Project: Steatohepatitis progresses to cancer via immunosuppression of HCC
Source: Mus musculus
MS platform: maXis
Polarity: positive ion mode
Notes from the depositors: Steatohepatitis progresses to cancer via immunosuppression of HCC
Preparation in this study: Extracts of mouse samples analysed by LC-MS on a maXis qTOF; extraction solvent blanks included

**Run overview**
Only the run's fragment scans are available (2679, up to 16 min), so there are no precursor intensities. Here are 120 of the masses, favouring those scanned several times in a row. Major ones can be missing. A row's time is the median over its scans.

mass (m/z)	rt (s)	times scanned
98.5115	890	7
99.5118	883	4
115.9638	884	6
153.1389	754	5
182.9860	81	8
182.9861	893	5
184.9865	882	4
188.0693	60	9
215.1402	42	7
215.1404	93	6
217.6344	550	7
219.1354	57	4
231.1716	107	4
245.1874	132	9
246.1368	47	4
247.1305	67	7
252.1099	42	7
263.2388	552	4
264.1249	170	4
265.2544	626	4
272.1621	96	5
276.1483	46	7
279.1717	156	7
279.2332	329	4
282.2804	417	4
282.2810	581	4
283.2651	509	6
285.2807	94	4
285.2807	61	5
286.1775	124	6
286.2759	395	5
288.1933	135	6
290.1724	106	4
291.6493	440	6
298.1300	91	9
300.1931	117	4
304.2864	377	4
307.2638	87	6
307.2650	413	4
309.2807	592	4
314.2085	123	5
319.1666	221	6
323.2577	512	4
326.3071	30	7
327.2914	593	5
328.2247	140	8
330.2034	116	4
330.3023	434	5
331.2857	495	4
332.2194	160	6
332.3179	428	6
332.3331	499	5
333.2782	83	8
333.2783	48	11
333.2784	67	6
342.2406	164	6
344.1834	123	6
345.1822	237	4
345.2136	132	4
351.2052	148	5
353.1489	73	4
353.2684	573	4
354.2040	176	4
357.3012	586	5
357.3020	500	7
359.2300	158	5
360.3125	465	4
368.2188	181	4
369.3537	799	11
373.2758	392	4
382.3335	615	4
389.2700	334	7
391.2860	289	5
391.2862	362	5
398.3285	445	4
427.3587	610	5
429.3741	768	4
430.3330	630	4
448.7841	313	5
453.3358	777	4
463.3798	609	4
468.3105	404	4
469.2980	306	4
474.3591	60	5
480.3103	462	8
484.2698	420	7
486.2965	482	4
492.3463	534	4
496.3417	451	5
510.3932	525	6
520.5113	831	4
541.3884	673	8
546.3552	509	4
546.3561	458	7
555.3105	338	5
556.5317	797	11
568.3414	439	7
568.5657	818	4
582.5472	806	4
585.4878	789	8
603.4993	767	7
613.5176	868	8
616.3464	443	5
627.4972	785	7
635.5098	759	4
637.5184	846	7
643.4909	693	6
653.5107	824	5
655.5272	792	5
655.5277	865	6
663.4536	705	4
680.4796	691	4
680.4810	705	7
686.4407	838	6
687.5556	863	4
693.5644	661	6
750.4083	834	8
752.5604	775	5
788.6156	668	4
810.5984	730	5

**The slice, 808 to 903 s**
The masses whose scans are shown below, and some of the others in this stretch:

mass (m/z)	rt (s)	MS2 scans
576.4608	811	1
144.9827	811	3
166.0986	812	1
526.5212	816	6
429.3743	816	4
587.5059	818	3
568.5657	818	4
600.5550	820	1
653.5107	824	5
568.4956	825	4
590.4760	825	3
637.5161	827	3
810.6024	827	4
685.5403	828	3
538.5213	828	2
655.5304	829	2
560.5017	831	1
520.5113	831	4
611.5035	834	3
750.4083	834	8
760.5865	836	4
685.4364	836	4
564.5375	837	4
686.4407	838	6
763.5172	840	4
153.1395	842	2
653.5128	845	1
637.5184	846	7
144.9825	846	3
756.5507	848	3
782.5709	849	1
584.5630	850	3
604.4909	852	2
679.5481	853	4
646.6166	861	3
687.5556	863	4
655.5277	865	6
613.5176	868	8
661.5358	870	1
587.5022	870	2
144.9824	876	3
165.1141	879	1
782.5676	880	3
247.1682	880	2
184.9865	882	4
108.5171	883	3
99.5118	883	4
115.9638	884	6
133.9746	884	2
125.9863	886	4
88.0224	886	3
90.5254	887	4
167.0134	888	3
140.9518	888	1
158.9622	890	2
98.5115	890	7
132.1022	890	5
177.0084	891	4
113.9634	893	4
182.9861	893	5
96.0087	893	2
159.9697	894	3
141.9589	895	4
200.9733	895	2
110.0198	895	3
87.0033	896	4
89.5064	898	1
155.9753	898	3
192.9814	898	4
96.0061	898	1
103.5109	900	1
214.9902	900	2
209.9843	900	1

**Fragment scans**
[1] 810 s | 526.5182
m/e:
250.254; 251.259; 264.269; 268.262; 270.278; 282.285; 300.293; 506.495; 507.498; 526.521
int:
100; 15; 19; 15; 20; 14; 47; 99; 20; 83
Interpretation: Best ion formula, uncertain: C33H68NO3+. This scan alone may not settle the call.

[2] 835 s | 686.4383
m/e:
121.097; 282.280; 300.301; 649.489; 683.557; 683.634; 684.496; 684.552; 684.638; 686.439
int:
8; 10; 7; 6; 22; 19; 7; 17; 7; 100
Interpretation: Small ions: 121.097 C4H13N2O2+. No confident formula. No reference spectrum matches.

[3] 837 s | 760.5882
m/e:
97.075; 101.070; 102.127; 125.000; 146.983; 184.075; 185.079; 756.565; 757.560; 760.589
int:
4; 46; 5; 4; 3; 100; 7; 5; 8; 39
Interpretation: [M+H]+ of PC 34:1, C42H82NO8P. This scan alone may not settle the call.
Assigned peaks: 102.127 C6H16N+; 125.000 C2H6O4P+; 184.075 C5H15NO4P+; 760.589 precursor

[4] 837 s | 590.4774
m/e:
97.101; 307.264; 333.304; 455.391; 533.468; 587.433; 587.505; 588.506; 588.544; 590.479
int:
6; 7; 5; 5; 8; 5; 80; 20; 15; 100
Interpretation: Small ions: 97.101 C7H13+. No confident formula. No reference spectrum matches.

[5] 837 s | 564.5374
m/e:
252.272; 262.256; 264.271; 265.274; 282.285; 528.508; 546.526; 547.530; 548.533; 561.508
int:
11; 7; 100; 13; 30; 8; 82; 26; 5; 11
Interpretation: A weak lead: Cer 36:2;O2, C36H69NO3, [M+H]+.
Assigned peaks: 264.271 C18H34N+; 546.526 C36H68NO2+ loss of H2O

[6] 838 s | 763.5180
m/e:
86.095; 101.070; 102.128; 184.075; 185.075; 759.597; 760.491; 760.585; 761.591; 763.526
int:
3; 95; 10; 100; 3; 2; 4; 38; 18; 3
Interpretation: Small ions: 102.128 C6H16N+, 101.070 C4H9N2O+. No confident formula. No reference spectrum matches.

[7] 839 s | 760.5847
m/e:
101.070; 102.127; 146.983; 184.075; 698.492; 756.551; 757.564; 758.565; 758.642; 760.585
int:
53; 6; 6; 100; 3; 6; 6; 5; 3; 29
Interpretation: C42H83NO8P+; most likely C42H82NO8P as [M+H]+. No structure assigned. This scan alone may not settle the call.
Assigned peaks: 102.127 C6H16N+; 184.075 C5H15NO4P+; 760.585 precursor

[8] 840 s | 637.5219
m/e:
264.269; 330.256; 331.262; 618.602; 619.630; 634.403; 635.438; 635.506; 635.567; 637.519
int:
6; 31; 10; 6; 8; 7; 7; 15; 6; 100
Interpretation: Best ion formula, uncertain: C40H70NaO4+. This ion alone may not settle the call.

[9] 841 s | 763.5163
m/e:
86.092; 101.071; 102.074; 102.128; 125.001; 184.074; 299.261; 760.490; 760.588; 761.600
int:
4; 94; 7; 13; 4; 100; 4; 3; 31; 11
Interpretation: Small ions: 102.128 C6H16N+, 101.071 C4H9N2O+. No confident formula. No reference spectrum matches.

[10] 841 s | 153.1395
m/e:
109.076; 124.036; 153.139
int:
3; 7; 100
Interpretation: Best ion formula, uncertain: C9H17N2+. This scan alone may not settle the call.

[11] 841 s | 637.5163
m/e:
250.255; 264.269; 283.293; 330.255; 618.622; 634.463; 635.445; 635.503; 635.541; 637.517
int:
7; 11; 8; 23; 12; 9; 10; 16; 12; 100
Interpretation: Best ion formula, uncertain: C40H70NaO4+. This ion alone may not settle the call.

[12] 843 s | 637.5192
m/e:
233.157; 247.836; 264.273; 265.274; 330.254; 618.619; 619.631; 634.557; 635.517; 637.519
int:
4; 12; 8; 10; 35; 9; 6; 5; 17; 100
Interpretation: Best ion formula, uncertain: C40H70NaO4+. This ion alone may not settle the call.

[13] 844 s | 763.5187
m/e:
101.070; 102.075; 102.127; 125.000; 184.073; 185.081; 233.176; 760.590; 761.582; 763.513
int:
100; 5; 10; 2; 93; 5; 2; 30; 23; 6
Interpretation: Small ions: 102.127 C6H16N+, 101.070 C4H9N2O+. No confident formula. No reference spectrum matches.

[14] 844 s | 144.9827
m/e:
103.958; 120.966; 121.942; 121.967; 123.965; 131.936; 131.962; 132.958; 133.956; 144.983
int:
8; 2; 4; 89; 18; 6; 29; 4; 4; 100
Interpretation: Likely inorganic or metal-containing ion.

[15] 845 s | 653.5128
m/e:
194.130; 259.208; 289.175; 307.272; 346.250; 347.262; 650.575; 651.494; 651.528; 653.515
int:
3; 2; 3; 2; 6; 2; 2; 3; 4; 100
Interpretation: Best ion formula, uncertain: C40H70NaO5+. This ion alone may not settle the call.

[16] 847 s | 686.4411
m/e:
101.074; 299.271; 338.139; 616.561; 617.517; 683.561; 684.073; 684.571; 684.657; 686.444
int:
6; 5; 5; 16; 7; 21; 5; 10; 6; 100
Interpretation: Best ion formula, uncertain: C36H65NO9P+.

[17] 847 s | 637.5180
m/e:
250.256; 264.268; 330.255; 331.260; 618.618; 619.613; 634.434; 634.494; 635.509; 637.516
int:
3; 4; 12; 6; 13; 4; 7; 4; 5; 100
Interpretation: Best ion formula, uncertain: C40H70NaO4+. This ion alone may not settle the call.

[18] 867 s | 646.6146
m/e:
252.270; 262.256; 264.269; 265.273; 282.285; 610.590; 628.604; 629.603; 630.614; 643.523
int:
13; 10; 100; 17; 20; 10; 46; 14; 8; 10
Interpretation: Probably Cer 42:3;O2, C42H79NO3, as [M+H]+. This scan alone may not settle the call.
Assigned peaks: 252.270 C17H34N+; 264.269 C18H34N+; 610.590 C42H76NO+ loss of 2 H2O; 628.604 C42H78NO2+ loss of H2O

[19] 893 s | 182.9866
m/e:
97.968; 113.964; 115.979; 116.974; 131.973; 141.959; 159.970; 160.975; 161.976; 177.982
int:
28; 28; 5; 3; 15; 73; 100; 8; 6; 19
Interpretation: Likely inorganic or metal-containing ion.

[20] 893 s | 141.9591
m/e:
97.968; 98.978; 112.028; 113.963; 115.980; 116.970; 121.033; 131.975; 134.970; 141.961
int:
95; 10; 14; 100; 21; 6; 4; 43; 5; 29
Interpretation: Likely inorganic or metal-containing ion.

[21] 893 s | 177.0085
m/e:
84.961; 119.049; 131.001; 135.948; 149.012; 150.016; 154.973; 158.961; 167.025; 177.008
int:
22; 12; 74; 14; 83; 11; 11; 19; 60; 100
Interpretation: Likely metal adduct ion. This scan alone may not settle the call.

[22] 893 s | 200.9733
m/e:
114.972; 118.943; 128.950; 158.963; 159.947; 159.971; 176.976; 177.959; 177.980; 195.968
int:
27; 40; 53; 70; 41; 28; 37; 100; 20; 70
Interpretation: Likely inorganic or metal-containing ion.

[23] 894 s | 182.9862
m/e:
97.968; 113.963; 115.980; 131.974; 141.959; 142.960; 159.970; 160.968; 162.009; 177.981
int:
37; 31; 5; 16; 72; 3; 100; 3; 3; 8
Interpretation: Likely inorganic or metal-containing ion.

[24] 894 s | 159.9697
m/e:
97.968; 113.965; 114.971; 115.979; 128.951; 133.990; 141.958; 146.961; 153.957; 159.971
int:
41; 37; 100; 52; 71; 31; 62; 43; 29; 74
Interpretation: Likely inorganic or metal-containing ion.

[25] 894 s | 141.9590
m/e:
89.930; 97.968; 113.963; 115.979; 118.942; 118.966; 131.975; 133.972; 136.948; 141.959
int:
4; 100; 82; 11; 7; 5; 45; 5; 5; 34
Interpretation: Likely inorganic or metal-containing ion.

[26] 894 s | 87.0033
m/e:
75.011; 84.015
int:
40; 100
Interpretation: Likely inorganic or metal-containing ion. This scan alone may not settle the call.

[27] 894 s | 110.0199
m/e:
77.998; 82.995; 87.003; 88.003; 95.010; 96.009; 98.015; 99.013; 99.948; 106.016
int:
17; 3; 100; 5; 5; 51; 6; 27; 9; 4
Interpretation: Likely inorganic or metal-containing ion.

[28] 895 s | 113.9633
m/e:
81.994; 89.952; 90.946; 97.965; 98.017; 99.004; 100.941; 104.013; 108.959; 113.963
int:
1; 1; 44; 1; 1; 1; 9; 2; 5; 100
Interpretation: Likely inorganic or metal-containing ion.

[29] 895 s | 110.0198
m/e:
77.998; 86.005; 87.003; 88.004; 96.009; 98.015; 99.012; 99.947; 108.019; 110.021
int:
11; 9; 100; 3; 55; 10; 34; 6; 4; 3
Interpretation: Likely inorganic or metal-containing ion.

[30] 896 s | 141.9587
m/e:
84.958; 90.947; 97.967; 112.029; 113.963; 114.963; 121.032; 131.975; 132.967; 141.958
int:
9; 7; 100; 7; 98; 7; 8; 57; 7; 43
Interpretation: Likely inorganic or metal-containing ion.

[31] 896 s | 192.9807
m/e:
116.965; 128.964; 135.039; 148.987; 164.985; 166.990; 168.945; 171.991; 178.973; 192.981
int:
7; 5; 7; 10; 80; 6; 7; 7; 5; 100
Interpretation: Likely inorganic or metal-containing ion. This scan alone may not settle the call.

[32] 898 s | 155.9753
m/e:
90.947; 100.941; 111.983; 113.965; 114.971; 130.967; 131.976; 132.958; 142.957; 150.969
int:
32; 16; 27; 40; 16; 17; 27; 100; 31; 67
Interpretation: Likely inorganic or metal-containing ion.

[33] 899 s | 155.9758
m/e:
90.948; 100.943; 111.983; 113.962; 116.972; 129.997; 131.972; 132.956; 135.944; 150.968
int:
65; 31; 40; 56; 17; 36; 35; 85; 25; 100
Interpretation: Likely inorganic or metal-containing ion.

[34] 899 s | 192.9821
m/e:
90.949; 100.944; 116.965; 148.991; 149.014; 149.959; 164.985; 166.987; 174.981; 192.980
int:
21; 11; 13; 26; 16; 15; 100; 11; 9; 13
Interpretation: Losses from the precursor: CO2 to 148.991. No confident formula. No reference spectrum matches.

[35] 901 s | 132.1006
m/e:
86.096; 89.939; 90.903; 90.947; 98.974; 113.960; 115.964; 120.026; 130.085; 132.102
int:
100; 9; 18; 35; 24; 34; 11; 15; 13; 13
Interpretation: Losses from the precursor: CH2O2 to 86.096. Small ions: 86.096 C5H12N+. No confident formula. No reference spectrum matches.

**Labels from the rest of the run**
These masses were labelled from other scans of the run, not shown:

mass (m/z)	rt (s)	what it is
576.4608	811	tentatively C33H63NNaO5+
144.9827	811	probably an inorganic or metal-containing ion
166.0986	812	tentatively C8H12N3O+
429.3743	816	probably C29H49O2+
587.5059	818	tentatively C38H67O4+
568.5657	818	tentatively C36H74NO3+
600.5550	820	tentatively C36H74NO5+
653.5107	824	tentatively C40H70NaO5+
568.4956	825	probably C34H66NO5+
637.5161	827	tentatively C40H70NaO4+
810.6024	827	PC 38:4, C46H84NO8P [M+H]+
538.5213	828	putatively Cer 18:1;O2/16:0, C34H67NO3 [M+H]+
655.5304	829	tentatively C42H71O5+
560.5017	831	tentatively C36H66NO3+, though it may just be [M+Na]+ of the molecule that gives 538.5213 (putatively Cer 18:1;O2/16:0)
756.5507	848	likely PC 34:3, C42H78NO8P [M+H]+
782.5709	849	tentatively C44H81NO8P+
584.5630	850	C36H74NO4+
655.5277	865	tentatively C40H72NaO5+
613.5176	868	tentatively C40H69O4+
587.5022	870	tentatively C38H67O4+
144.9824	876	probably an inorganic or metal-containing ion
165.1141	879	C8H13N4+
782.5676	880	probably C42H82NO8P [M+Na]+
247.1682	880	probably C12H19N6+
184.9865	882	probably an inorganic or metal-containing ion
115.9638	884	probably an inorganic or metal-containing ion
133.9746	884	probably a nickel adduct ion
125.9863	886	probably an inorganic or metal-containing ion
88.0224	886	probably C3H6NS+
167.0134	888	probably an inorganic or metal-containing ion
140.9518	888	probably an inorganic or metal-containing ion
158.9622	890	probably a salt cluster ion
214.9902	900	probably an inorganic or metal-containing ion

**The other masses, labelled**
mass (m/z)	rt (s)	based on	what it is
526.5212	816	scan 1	tentatively C33H68NO3+
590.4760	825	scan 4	not assigned
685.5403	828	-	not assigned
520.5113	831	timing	probably [M+H-H2O]+ of the molecule that gives 538.5213 (putatively Cer 18:1;O2/16:0)
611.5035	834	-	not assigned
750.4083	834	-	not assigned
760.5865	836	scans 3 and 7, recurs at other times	likely PC 34:1, C42H82NO8P [M+H]+ (perhaps background, or a peak's tail)
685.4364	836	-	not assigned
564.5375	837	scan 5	tentatively Cer 36:2;O2, C36H69NO3 [M+H]+
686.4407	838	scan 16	tentatively C36H65NO9P+
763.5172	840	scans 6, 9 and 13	not assigned
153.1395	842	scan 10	tentatively C9H17N2+
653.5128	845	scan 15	tentatively C40H70NaO5+
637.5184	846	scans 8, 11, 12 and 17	tentatively C40H70NaO4+
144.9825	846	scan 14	probably an inorganic or metal-containing ion
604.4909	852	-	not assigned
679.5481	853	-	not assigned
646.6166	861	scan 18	likely Cer 42:3;O2, C42H79NO3 [M+H]+
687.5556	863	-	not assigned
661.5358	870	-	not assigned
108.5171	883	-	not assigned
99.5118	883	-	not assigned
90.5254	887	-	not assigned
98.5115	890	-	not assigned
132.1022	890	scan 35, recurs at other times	not assigned (perhaps background, or a peak's tail)
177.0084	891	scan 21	probably a metal adduct ion
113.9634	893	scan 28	probably an inorganic or metal-containing ion
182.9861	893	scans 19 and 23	probably an inorganic or metal-containing ion
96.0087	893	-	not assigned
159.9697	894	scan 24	probably an inorganic or metal-containing ion
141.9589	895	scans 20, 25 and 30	probably an inorganic or metal-containing ion
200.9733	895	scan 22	probably an inorganic or metal-containing ion
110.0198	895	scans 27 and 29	probably an inorganic or metal-containing ion
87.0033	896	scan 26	probably an inorganic or metal-containing ion
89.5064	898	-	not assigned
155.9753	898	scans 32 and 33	probably an inorganic or metal-containing ion
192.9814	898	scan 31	probably an inorganic or metal-containing ion
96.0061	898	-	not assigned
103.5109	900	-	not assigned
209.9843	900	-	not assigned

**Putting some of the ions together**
- At 828 s, 2 masses probably come from one molecule, putatively Cer 18:1;O2/16:0 (C34H67NO3): 538.5213 [M+H]+ and 520.5113 [M+H-H2O]+.